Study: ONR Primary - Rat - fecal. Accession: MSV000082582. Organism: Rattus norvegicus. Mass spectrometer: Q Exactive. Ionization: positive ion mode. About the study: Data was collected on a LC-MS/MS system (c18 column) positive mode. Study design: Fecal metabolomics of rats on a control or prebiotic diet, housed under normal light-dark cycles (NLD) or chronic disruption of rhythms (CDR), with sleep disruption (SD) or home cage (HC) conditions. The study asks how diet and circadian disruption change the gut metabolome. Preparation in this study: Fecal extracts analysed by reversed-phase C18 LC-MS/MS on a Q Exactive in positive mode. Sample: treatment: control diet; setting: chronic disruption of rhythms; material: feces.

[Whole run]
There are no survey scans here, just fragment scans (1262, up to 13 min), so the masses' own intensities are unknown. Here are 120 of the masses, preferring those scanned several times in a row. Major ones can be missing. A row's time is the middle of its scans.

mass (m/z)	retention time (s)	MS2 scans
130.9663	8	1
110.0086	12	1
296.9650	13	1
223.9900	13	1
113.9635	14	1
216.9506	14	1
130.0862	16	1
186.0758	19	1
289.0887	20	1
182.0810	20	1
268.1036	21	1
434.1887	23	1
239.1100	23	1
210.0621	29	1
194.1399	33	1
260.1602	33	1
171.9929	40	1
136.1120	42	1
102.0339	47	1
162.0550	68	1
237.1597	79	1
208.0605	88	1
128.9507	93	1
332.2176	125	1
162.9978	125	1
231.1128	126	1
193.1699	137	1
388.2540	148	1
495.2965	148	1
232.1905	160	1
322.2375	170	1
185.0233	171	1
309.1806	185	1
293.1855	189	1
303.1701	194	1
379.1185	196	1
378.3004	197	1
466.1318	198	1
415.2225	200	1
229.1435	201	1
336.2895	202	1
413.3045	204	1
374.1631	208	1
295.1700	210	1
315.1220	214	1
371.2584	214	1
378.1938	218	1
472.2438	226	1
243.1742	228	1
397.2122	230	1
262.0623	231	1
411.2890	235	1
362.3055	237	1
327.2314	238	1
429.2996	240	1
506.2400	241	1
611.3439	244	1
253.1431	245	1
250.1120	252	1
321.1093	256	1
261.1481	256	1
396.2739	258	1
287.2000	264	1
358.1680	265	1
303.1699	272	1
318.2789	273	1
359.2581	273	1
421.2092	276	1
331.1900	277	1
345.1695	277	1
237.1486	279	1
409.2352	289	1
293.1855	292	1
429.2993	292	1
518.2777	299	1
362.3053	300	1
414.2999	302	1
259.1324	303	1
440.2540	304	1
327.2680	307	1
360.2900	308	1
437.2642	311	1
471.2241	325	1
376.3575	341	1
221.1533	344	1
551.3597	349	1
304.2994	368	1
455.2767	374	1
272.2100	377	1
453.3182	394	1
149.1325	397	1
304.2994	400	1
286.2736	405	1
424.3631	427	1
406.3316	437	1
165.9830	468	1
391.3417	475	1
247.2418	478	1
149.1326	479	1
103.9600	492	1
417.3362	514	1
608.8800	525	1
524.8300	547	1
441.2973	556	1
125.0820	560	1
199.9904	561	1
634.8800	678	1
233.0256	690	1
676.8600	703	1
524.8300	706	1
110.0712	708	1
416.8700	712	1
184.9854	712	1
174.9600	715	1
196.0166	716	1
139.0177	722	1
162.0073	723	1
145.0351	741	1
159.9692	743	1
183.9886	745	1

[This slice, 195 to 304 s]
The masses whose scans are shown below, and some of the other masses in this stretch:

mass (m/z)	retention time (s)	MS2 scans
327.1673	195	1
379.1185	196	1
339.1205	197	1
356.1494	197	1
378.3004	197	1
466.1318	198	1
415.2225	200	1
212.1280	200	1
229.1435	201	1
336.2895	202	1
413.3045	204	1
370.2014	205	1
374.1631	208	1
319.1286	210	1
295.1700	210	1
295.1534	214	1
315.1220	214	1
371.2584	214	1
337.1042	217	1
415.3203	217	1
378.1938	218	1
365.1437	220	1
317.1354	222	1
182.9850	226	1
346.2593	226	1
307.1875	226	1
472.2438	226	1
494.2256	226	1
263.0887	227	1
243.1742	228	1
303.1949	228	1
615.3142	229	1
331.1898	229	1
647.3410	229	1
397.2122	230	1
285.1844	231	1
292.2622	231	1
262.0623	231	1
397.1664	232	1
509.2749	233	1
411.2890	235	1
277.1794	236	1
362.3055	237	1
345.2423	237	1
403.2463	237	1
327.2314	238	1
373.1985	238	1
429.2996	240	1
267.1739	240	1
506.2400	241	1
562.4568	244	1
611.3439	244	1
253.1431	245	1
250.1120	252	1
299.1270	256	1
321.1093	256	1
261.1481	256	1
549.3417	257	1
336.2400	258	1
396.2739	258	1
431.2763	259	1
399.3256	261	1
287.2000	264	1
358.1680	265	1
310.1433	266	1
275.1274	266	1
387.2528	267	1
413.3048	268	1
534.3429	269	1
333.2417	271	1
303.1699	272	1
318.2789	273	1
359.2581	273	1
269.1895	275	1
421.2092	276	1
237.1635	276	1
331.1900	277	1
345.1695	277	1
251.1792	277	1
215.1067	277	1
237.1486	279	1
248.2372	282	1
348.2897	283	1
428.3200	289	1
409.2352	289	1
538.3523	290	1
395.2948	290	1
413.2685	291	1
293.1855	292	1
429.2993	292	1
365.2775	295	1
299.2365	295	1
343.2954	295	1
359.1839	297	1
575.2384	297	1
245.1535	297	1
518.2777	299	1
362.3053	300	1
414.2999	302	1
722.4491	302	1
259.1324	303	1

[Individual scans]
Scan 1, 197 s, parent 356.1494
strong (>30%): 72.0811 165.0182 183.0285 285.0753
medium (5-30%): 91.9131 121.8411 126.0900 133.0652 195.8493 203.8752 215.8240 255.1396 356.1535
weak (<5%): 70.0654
Likely formula C20H21NO5 ([M+H]+, ion C20H22NO5+). Estimated probability 0.93.
Peak formulas, by exact mass:
- 70.0654 C4H8N+
- 72.0811 C4H10N+
- 133.0652 C9H9O+
- 165.0182 C8H5O4+
- 183.0285 C8H7O5+
- 285.0753 C16H13O5+
- 356.1535 C20H22NO5+ (precursor)

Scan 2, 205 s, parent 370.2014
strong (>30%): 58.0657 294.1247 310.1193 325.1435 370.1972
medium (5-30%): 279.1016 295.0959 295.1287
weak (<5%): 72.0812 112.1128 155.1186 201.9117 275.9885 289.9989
Likely formula C22H28NO4 ([M]+, ion C22H28NO4+). Estimated probability 0.70. Likely class: 6,6a-secoaporphines.
Peak formulas, by exact mass:
- 58.0657 C3H8N+
- 72.0812 C4H10N+
- 112.1128 C7H14N+
- 294.1247 C19H18O3+•
- 310.1193 C19H18O4+•
- 325.1435 C20H21O4+
- 370.1972 C22H28NO4+ (precursor)
Ranked candidates:
- 7% COc1cc2ccc3c(CCN(C)C)cc(OC)c(OC)c3c2cc1OC as [M+H]+
- 6% N-Methylglaucine, COc1cc2c(cc1OC)-c1c(OC)c(OC)cc3c1C(C2)[N+](C)(C)CC3 as [M]+
- 4% O,O'-Dimethylmagnoflorine, COc1ccc2c(c1OC)-c1c(OC)c(OC)cc3c1C(C2)[N+](C)(C)CC3 as [M]+
- 83% other

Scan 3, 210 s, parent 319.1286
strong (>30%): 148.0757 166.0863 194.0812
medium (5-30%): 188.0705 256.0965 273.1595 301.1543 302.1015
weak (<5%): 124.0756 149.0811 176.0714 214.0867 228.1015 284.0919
Tentative composition C16H19N2O5+. Estimated probability 0.59.
Peak formulas, by exact mass:
- 124.0756 C7H10NO+
- 148.0757 C9H10NO+
- 166.0863 C9H12NO2+
- 176.0714 C10H10NO2+
- 188.0705 C11H10NO2+
- 194.0812 C10H12NO3+
- 228.1015 C14H14NO2+
- 256.0965 C15H14NO3+
- 284.0919 C16H14NO4+
- 302.1015 C16H16NO5+

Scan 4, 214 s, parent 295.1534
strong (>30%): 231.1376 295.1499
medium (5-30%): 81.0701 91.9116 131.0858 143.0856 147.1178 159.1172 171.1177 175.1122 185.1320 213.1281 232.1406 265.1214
Likely formula C16H22O5 ([M+H]+, ion C16H23O5+). Estimated probability 0.93.
Peak formulas, by exact mass:
- 81.0701 C6H9+
- 131.0858 C10H11+
- 143.0856 C11H11+
- 147.1178 C11H15+
- 159.1172 C12H15+
- 171.1177 C13H15+
- 175.1122 C12H15O+
- 185.1320 C14H17+
- 213.1281 C15H17O+
- 231.1376 C15H19O2+
Ranked candidates for C16H22O5 [M+H]+:
- 22% Oidiolactone e, CC1(C(=O)O)CCCC2(C)C3CC(=O)OCC3(O)C=CC12
- 18% Oidiolactone F, CC1(C(=O)O)CCCC2(C)C1CC=C1COC(=O)CC12O
- 3% CC1CCC2C(C)C(=O)OC3OC4(C)CCC1C32C(=O)O4
- 57% other

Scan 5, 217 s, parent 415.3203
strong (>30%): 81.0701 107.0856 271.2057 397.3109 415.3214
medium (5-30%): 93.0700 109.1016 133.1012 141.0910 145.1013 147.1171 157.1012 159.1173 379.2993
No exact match. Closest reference: 2alpha,3beta,12alpha,21,24(R),25-Hexahydroxylanost-8-ene, CC(C)(O)C(O)CCC(CO)C1CCC2(C)C3=C(CC(O)C12C)C1(C)CC(O)C(O)C(C)(C)C1CC3 ([M+H-2H2O]+ 473.3625), shifted by -58.0419 (-C3H6O). Ion formula C27H43O3+. The formula is firmer than the structure.
Peak formulas, by exact mass:
- 81.0701 C6H9+
- 93.0700 C7H9+
- 107.0856 C8H11+
- 109.1016 C8H13+
- 133.1012 C10H13+
- 145.1013 C11H13+
- 147.1171 C11H15+
- 157.1012 C12H13+
- 159.1173 C12H15+
- 271.2057 C19H27O+
- 379.2993 C27H39O+
- 397.3109 C27H41O2+
- 415.3214 C27H43O3+ (precursor)

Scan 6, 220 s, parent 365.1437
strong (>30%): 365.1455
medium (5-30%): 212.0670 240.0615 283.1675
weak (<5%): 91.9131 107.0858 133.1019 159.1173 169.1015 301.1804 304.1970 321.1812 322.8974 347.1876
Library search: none. Formula: undetermined. By mass alone: 169.1015 C13H13+, 159.1173 C12H15+, 133.1019 C10H13+, 107.0858 C8H11+.

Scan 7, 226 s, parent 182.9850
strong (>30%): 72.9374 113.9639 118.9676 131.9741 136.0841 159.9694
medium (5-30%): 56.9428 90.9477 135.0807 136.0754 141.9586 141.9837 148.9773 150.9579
Reads as inorganic or metal-containing ion. Estimated probability 0.80.

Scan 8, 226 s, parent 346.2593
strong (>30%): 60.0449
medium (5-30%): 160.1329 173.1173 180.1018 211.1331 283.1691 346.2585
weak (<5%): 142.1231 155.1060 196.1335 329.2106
Tentative composition C18H36NO5+. A better scan would help confirm this. Estimated probability 0.52.
Peak formulas, by exact mass:
- 60.0449 C2H6NO+
- 160.1329 C8H18NO2+
- 173.1173 C9H17O3+
- 180.1018 C10H14NO2+
- 346.2585 C18H36NO5+ (precursor)

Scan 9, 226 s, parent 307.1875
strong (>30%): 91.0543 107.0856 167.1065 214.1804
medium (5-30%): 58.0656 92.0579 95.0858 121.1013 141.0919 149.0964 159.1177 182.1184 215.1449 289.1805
Tentative composition C18H27O4+. Estimated probability 0.67.
Peak formulas, by exact mass:
- 91.0543 C7H7+
- 95.0858 C7H11+
- 107.0856 C8H11+
- 121.1013 C9H13+
- 141.0919 C8H13O2+
- 149.0964 C10H13O+
- 159.1177 C12H15+
- 167.1065 C10H15O2+
- 289.1805 C18H25O3+

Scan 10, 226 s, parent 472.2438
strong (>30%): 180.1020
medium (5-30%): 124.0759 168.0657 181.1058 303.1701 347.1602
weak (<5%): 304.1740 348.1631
Composition C25H34N3O6+; not identified further. A better scan would help confirm this. Estimated probability 0.90.
Peak formulas, by exact mass:
- 124.0759 C7H10NO+
- 168.0657 C8H10NO3+
- 180.1020 C10H14NO2+
- 303.1701 C17H23N2O3+
- 347.1602 C18H23N2O5+

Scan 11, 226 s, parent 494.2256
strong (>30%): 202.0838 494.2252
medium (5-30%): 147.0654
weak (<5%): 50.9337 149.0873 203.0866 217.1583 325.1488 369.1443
Tentative composition C25H33N3NaO6+. Another ion of the same compound would help confirm this. Estimated probability 0.83.
Peak formulas, by exact mass:
- 147.0654 C6H11O4+
- 202.0838 C10H13NNaO2+
- 369.1443 C20H21N2O5+
- 494.2252 C25H33N3NaO6+ (precursor)

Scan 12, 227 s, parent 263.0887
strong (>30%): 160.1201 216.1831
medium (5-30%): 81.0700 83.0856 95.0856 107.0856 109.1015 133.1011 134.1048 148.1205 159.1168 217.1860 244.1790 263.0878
Tentative composition C12H16NaO5+. Some main peaks are unassigned, so the spectrum may be mixed.

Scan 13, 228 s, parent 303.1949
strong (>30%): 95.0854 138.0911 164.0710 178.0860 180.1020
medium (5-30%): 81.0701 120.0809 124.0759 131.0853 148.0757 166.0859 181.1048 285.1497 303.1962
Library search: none. Formula: undetermined. By mass alone: 138.0911 C8H12NO+, 131.0853 C10H11+, 124.0759 C7H10NO+, 95.0854 C7H11+, 81.0701 C6H9+.

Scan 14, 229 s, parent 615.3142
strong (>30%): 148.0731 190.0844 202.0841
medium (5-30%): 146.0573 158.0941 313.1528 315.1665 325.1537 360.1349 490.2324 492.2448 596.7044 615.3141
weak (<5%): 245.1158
Tentatively Urobilinogen, CCC1=C(C)C(Cc2[nH]c(Cc3[nH]c(CC4NC(=O)C(C)=C4CC)c(C)c3CCC(=O)O)c(CCC(=O)O)c2C)NC1=O (C33H44N4O6, [M+Na]+). Estimated probability 0.68.
Peak formulas, by exact mass:
- 146.0573 C7H9NNaO+
- 148.0731 C7H11NNaO+
- 158.0941 C9H13NNa+
- 190.0844 C9H13NNaO2+
- 202.0841 C10H13NNaO2+
- 245.1158 C13H18NaO3+
- 313.1528 C16H22N2NaO3+
- 315.1665 C13H23N4O5+
- 360.1349 C21H18N3O3+
- 615.3141 C33H44N4NaO6+ (precursor)
Ranked candidates for C33H44N4O6 [M+Na]+:
- 68% Urobilinogen, CCC1=C(C)C(Cc2[nH]c(Cc3[nH]c(CC4NC(=O)C(C)=C4CC)c(C)c3CCC(=O)O)c(CCC(=O)O)c2C)NC1=O
- 8% CCC1=C(C)C(Cc2[nH]c(Cc3[nH]c(CC4NC(=O)C(CC)=C4C)c(C)c3CCC(=O)O)c(CCC(=O)O)c2C)NC1=O
- 24% other

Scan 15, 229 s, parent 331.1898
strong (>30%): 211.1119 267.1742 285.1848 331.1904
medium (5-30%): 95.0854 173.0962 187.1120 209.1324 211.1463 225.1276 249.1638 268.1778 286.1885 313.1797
Tentatively 15-Hydroxy-7-oxodehydroabietic acid, CC(C)(O)c1ccc2c(c1)C(=O)CC1C(C)(C(=O)O)CCCC21C or a related isomer (C20H26O4, [M+H]+). Estimated probability 0.68. Likely class: Prenol lipids.
Peak formulas, by exact mass:
- 95.0854 C7H11+
- 173.0962 C12H13O+
- 187.1120 C13H15O+
- 209.1324 C16H17+
- 211.1119 C15H15O+
- 225.1276 C16H17O+
- 249.1638 C19H21+
- 267.1742 C19H23O+
- 285.1848 C19H25O2+
- 313.1797 C20H25O3+
- 331.1904 C20H27O4+ (precursor)
Ranked candidates for C20H26O4 [M+H]+:
- 25% 15-Hydroxy-7-oxodehydroabietic acid, CC(C)(O)c1ccc2c(c1)C(=O)CC1C(C)(C(=O)O)CCCC21C
- 12% C=C(CO)c1ccc2c(c1)C(O)CC1C(C)(C(=O)O)CCCC21C
- 63% other

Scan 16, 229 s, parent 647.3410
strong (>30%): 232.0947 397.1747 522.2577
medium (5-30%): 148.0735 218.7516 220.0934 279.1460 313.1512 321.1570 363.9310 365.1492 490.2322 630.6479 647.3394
Likely formula C34H48N4O7 ([M+Na]+, ion C34H48N4NaO7+). Estimated probability 0.81.
Peak formulas, by exact mass:
- 148.0735 C7H11NNaO+
- 220.0934 C7H14N3O5+
- 232.0947 C11H15NNaO3+
- 313.1512 C13H21N4O5+
- 365.1492 C21H21N2O4+
- 522.2577 C27H37N3NaO6+
- 647.3394 C34H48N4NaO7+ (precursor)

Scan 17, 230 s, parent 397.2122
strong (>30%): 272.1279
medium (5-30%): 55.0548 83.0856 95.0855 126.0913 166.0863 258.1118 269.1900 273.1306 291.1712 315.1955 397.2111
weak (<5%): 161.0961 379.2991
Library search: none. Tentative formulas, best first: C23H29N2O4+, score 0.73. If right, neutral C23H28N2O4, [M+H]+. Under C23H29N2O4+: peaks explained: 315.1955 C20H27O3+, 291.1712 C16H23N2O3+, 272.1279 C16H18NO3+, 269.1900 C19H25O+, 258.1118 C15H16NO3+, 166.0863 C9H12NO2+, 126.0913 C7H12NO+, 95.0855 C7H11+, 83.0856 C6H11+, 55.0548 C4H7+.

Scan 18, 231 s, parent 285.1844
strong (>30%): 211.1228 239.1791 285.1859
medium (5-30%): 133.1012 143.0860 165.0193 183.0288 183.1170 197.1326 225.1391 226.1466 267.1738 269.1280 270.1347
Tentative composition C19H25O2+. May be an in-source fragment. Estimated probability 0.82.
Peak formulas, by exact mass:
- 133.1012 C10H13+
- 143.0860 C11H11+
- 183.1170 C14H15+
- 197.1326 C15H17+
- 239.1791 C18H23+
- 267.1738 C19H23O+
- 285.1859 C19H25O2+ (precursor)

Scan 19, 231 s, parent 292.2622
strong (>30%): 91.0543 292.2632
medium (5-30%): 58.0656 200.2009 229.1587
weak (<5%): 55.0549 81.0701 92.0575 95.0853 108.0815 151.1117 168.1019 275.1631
Likely formula C19H34NO ([M]+, ion C19H34NO+). Estimated probability 0.95.
Peak formulas, by exact mass:
- 58.0656 C3H8N+
- 91.0543 C7H7+
- 151.1117 C10H15O+
- 200.2009 C12H26NO+
- 292.2632 C19H34NO+ (precursor)
Ranked candidates for C19H34NO [M]+:
- 22% C[N+](C)(CCCCCCCCCCO)Cc1ccccc1 (in silico)
- 78% other

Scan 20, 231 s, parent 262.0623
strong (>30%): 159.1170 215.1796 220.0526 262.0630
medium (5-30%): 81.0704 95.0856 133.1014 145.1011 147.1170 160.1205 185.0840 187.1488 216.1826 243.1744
Tentative composition C14H13ClNO2+. A better scan would help confirm this.

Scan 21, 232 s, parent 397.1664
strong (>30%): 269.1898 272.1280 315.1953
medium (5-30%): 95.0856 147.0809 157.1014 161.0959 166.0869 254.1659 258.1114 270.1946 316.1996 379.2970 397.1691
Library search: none. Formula: undetermined. By mass alone: 166.0869 C9H12NO2+, 157.1014 C12H13+, 95.0856 C7H11+.

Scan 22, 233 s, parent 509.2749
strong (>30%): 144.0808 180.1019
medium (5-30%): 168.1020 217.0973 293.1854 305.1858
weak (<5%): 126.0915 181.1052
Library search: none. Tentative formulas, best first: C28H37N4O5+, score 0.17. By mass alone: 144.0808 C10H10N+.

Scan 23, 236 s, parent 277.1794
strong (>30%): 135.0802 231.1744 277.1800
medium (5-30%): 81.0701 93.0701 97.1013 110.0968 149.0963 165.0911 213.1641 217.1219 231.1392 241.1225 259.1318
Likely formula C17H24O3 ([M+H]+, ion C17H25O3+). Estimated probability 0.84.
Peak formulas, by exact mass:
- 81.0701 C6H9+
- 93.0701 C7H9+
- 97.1013 C7H13+
- 135.0802 C9H11O+
- 149.0963 C10H13O+
- 165.0911 C10H13O2+
- 213.1641 C16H21+
- 217.1219 C14H17O2+
- 231.1744 C16H23O+
- 277.1800 C17H25O3+ (precursor)
Ranked candidates for C17H24O3 [M+H]+:
- 48% 13-Keto-8(14)-Podocarpen-18-oic acid, CC1(C(=O)O)CCCC2(C)C3CCC(=O)C=C3CCC12
- 52% other

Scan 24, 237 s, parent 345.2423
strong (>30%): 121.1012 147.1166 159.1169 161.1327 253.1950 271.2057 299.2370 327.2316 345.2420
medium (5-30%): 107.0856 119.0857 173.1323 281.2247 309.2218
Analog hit: 3-alpha-7-beta-12-keto | CC(CCC(=O)O)C1CCC2C3C(O)CC4CC(O)CCC4(C)C3CC(=O)C12C | [M+H-2H2O]+ | delta -26.0157 | -C2H2. That gives C22H33O3+. The formula is firmer than the structure.
Peak formulas, by exact mass:
- 107.0856 C8H11+
- 119.0857 C9H11+
- 121.1012 C9H13+
- 147.1166 C11H15+
- 159.1169 C12H15+
- 161.1327 C12H17+
- 173.1323 C13H17+
- 253.1950 C19H25+
- 299.2370 C21H31O+
- 309.2218 C22H29O+
- 327.2316 C22H31O2+
- 345.2420 C22H33O3+ (precursor)

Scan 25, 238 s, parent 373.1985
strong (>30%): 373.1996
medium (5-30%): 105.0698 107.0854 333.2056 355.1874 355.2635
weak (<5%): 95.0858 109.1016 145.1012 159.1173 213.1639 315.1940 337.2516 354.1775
Likely formula C20H30O5 ([M+Na]+, ion C20H30NaO5+). Estimated probability 0.98.
Peak formulas, by exact mass:
- 95.0858 C7H11+
- 105.0698 C8H9+
- 107.0854 C8H11+
- 109.1016 C8H13+
- 145.1012 C11H13+
- 159.1173 C12H15+
- 213.1639 C16H21+
- 315.1940 C18H28NaO3+
- 333.2056 C20H29O4+
- 355.1874 C20H28NaO4+
- 373.1996 C20H30NaO5+ (precursor)

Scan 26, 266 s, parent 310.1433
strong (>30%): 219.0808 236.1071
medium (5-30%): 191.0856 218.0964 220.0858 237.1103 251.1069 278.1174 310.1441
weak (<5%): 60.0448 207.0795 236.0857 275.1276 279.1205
Likely formula C19H19NO3 ([M+H]+, ion C19H20NO3+). Estimated probability 0.95.
Peak formulas, by exact mass:
- 191.0856 C15H11+
- 218.0964 C16H12N+
- 219.0808 C16H11O+
- 236.1071 C16H14NO+
- 251.1069 C17H15O2+
- 278.1174 C18H16NO2+
- 310.1441 C19H20NO3+ (precursor)

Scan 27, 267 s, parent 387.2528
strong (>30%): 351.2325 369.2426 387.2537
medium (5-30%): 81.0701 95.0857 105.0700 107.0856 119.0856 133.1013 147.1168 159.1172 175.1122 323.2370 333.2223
Level 3: related to the [M+H]+ ion of Carda-5,20(22)-dienolide, 3,14-dihydroxy-, (3beta,9xi)-, CC12CCC(O)CC1=CCC1C2CCC2(C)C(C3=CC(=O)OC3)CCC12O, with +CH2 (+14.0157 Da). Likely C24H34O4, observed as [M+H]+. The scaffold is a hypothesis.
Peak formulas, by exact mass:
- 81.0701 C6H9+
- 95.0857 C7H11+
- 105.0700 C8H9+
- 107.0856 C8H11+
- 119.0856 C9H11+
- 133.1013 C10H13+
- 147.1168 C11H15+
- 159.1172 C12H15+
- 323.2370 C23H31O+
- 333.2223 C24H29O+
- 351.2325 C24H31O2+
- 369.2426 C24H33O3+
- 387.2537 C24H35O4+ (precursor)

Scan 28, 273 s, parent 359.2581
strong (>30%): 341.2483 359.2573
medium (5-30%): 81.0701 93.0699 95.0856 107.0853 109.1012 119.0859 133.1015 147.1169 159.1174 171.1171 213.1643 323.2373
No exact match. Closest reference: Deoxycholic acid, CC(CCC(=O)O)C1CCC2C3CCC4CC(O)CCC4(C)C3CC(O)C12C ([M+H-H2O]+ 375.2894), shifted by -16.0313 (-CH4). Ion formula C23H35O3+. The link is tentative.
Peak formulas, by exact mass:
- 81.0701 C6H9+
- 93.0699 C7H9+
- 95.0856 C7H11+
- 107.0853 C8H11+
- 109.1012 C8H13+
- 119.0859 C9H11+
- 133.1015 C10H13+
- 147.1169 C11H15+
- 159.1174 C12H15+
- 171.1171 C13H15+
- 323.2373 C23H31O+
- 341.2483 C23H33O2+
- 359.2573 C23H35O3+ (precursor)

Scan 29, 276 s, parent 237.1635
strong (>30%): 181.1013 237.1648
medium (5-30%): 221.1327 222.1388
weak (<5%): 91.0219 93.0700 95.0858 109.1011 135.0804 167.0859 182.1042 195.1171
Composition C18H21+; not identified further. Estimated probability 0.93.
Peak formulas, by exact mass:
- 93.0700 C7H9+
- 95.0858 C7H11+
- 109.1011 C8H13+
- 167.0859 C13H11+
- 181.1013 C14H13+
- 195.1171 C15H15+
- 221.1327 C17H17+
- 237.1648 C18H21+ (precursor)

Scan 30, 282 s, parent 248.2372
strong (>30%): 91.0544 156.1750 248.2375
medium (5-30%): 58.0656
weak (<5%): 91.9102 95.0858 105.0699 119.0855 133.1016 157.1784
Composition C17H30N+; not identified further. Estimated probability 1.00. Likely class: Benzene and substituted derivatives.
Peak formulas, by exact mass:
- 58.0656 C3H8N+
- 91.0544 C7H7+
- 156.1750 C10H22N+
- 248.2375 C17H30N+ (precursor)

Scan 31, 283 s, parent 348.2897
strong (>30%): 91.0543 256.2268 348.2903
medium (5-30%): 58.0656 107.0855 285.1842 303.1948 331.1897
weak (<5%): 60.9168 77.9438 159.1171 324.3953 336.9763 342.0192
Likely formula C22H38NO2 ([M]+, ion C22H38NO2+). Estimated probability 0.95. Likely class: Benzene and substituted derivatives.
Peak formulas, by exact mass:
- 58.0656 C3H8N+
- 91.0543 C7H7+
- 107.0855 C8H11+
- 159.1171 C12H15+
- 256.2268 C15H30NO2+
- 348.2903 C22H38NO2+ (precursor)
Ranked candidates for C22H38NO2 [M]+:
- 20% C[N+](C)(CCCCCCCCCCCCC(=O)O)Cc1ccccc1 (in silico)
- 7% Benzyl-(1-methoxycarbonyl-undecyl)-dimethyl-ammonium, CCCCCCCCCCC(C(=O)OC)[N+](C)(C)Cc1ccccc1
- 73% other

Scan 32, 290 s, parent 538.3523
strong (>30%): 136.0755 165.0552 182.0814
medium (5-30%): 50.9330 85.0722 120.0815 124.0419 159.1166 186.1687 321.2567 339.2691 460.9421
Composition C33H48NO5+; not identified further. Estimated probability 0.99. Likely class: Steroids and steroid derivatives.
Peak formulas, by exact mass:
- 120.0815 C8H10N+
- 136.0755 C8H10NO+
- 159.1166 C12H15+
- 165.0552 C9H9O3+
- 182.0814 C9H12NO3+
- 321.2567 C24H33+
- 339.2691 C24H35O+

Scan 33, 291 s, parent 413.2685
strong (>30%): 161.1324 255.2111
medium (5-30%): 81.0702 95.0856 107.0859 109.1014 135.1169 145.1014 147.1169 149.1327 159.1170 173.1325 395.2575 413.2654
Composition C26H37O4+; not identified further. Estimated probability 0.97. Likely class: Steroids and steroid derivatives.
Peak formulas, by exact mass:
- 81.0702 C6H9+
- 95.0856 C7H11+
- 107.0859 C8H11+
- 109.1014 C8H13+
- 135.1169 C10H15+
- 145.1014 C11H13+
- 147.1169 C11H15+
- 149.1327 C11H17+
- 159.1170 C12H15+
- 161.1324 C12H17+
- 173.1325 C13H17+
- 255.2111 C19H27+
- 395.2575 C26H35O3+
- 413.2654 C26H37O4+ (precursor)

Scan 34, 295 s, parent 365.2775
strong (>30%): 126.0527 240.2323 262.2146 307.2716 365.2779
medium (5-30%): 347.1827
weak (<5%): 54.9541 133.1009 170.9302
[M+Na]+ of C19H38N2O3: Lauramidopropyl betaine, CCCCCCCCCCCC(=O)NCCC[N+](C)(C)CC(=O)[O-], or an isomer much like it. Estimated probability 0.94.
Peak formulas, by exact mass:
- 126.0527 C4H9NNaO2+
- 133.1009 C10H13+
- 240.2323 C15H30NO+
- 262.2146 C15H29NNaO+
- 307.2716 C17H36N2NaO+
- 365.2779 C19H38N2NaO3+ (precursor)

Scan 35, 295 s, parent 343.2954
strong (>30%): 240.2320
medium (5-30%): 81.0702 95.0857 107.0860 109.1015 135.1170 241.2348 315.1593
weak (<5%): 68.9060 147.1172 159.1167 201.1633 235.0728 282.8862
Comes out with scan 34, and together they fit one molecule, C19H38N2O3, as [M+Na]+ there and [M+H]+ here. That would make the ion C19H39N2O3+.
Peak formulas, by exact mass:
- 81.0702 C6H9+
- 95.0857 C7H11+
- 107.0860 C8H11+
- 109.1015 C8H13+
- 135.1170 C10H15+
- 147.1172 C11H15+
- 159.1167 C12H15+
- 240.2320 C15H30NO+

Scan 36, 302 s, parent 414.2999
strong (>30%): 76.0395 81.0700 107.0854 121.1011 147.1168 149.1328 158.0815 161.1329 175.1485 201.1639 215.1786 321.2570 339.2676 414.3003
[M+H-2H2O]+ of Glycoursodeoxycholic acid (C26H43NO5); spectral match. CC(CCC(=O)NCC(=O)O)C1CCC2C3C(O)CC4CC(O)CCC4(C)C3CCC12C. Compound class: Steroids and steroid derivatives.
Peak formulas, by exact mass:
- 76.0395 C2H6NO2+
- 81.0700 C6H9+
- 107.0854 C8H11+
- 121.1011 C9H13+
- 147.1168 C11H15+
- 149.1328 C11H17+
- 158.0815 C7H12NO3+ (piece *C(C)CCC(=O)NCC(=O)O)
- 161.1329 C12H17+
- 175.1485 C13H19+
- 201.1639 C15H21+
- 321.2570 C24H33+
- 339.2676 C24H35O+
- 414.3003 C26H40NO3+ (precursor)

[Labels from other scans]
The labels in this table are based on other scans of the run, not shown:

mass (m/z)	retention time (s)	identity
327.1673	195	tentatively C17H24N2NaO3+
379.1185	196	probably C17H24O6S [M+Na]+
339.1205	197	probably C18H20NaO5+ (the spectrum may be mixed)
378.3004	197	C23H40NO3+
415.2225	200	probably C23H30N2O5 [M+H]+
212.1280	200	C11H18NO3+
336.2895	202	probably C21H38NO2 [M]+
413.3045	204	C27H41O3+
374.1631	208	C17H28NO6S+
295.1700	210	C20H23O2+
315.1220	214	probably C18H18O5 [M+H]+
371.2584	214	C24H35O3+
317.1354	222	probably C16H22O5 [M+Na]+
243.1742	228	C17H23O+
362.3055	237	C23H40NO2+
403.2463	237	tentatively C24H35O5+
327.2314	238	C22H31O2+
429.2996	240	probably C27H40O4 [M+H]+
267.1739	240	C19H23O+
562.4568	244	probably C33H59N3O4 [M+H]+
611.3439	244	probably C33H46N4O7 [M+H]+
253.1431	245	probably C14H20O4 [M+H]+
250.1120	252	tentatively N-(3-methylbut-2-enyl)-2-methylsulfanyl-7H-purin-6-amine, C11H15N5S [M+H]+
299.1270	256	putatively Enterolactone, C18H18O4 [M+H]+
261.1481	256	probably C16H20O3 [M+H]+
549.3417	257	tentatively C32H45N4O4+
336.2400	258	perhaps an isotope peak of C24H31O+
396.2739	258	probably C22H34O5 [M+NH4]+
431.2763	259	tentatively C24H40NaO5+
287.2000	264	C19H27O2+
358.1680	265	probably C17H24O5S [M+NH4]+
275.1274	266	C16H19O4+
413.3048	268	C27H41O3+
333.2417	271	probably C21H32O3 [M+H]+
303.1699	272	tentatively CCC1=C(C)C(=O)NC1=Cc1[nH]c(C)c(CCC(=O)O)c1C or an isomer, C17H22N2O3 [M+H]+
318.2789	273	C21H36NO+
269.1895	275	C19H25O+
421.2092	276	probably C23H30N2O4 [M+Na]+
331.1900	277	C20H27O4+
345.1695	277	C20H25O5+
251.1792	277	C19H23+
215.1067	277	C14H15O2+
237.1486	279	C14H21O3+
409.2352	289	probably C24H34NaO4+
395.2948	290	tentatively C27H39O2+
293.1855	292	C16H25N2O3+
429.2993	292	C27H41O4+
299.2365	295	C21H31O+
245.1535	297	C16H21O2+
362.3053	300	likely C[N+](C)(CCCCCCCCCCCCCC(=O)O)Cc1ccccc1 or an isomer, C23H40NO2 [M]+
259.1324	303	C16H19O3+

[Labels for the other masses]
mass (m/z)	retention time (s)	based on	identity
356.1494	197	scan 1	probably C20H21NO5 [M+H]+
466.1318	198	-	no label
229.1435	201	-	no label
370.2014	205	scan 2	probably C22H28NO4 [M]+
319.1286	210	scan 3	tentatively C16H19N2O5+
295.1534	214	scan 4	probably C16H22O5 [M+H]+
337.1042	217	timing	probably [M+Na]+ of the molecule that gives 315.1220 (C18H18O5)
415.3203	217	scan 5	C27H43O3+
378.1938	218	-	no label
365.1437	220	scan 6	no label
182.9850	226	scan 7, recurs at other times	probably an inorganic or metal-containing ion (perhaps background, or a peak's tail)
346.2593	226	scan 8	tentatively C18H36NO5+
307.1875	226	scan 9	tentatively C18H27O4+
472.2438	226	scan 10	probably C25H34N3O6+
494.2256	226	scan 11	tentatively C25H33N3NaO6+
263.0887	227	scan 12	tentatively C12H16NaO5+ (the spectrum may be mixed)
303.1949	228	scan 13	no label
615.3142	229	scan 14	tentatively Urobilinogen, C33H44N4O6 [M+Na]+
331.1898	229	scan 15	tentatively 15-Hydroxy-7-oxodehydroabietic acid or an isomer, C20H26O4 [M+H]+
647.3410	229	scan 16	probably C34H48N4O7 [M+Na]+
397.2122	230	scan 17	no label
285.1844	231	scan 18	tentatively C19H25O2+
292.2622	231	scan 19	probably C19H34NO [M]+
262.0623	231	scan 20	tentatively C14H13ClNO2+
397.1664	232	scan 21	no label
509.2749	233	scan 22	no label
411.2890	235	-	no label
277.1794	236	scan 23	probably C17H24O3 [M+H]+
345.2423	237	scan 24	C22H33O3+
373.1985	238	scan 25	probably C20H30O5 [M+Na]+
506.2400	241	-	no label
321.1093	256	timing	probably [M+Na]+ of the molecule that gives 299.1270 (putatively Enterolactone)
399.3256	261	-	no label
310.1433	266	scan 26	probably C19H19NO3 [M+H]+
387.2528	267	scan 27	probably C24H34O4 [M+H]+
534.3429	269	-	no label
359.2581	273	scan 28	C23H35O3+
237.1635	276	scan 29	C18H21+
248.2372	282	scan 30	C17H30N+
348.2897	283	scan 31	probably C22H38NO2 [M]+
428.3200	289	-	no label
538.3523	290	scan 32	C33H48NO5+
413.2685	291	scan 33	C26H37O4+
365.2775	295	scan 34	Lauramidopropyl betaine or an isomer, C19H38N2O3 [M+Na]+, usually a lab contaminant
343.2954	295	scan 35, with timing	probably [M+H]+ of the molecule that gives 365.2775 (Lauramidopropyl betaine or an isomer), usually a lab contaminant
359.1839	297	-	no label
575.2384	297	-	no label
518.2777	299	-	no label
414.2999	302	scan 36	putatively Glycoursodeoxycholic acid, C26H43NO5 [M+H-2H2O]+
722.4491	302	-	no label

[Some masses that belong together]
- At 214 s, 2 masses probably come from one molecule, C18H18O5: 315.1220 [M+H]+ and 337.1042 [M+Na]+.
- At 256 s, 2 masses probably come from one molecule, putatively Enterolactone (C18H18O4): 299.1270 [M+H]+ and 321.1093 [M+Na]+.
- At 295 s, 2 masses probably come from one molecule, Lauramidopropyl betaine or an isomer (C19H38N2O3), usually a lab contaminant: 365.2775 [M+Na]+ and 343.2954 [M+H]+.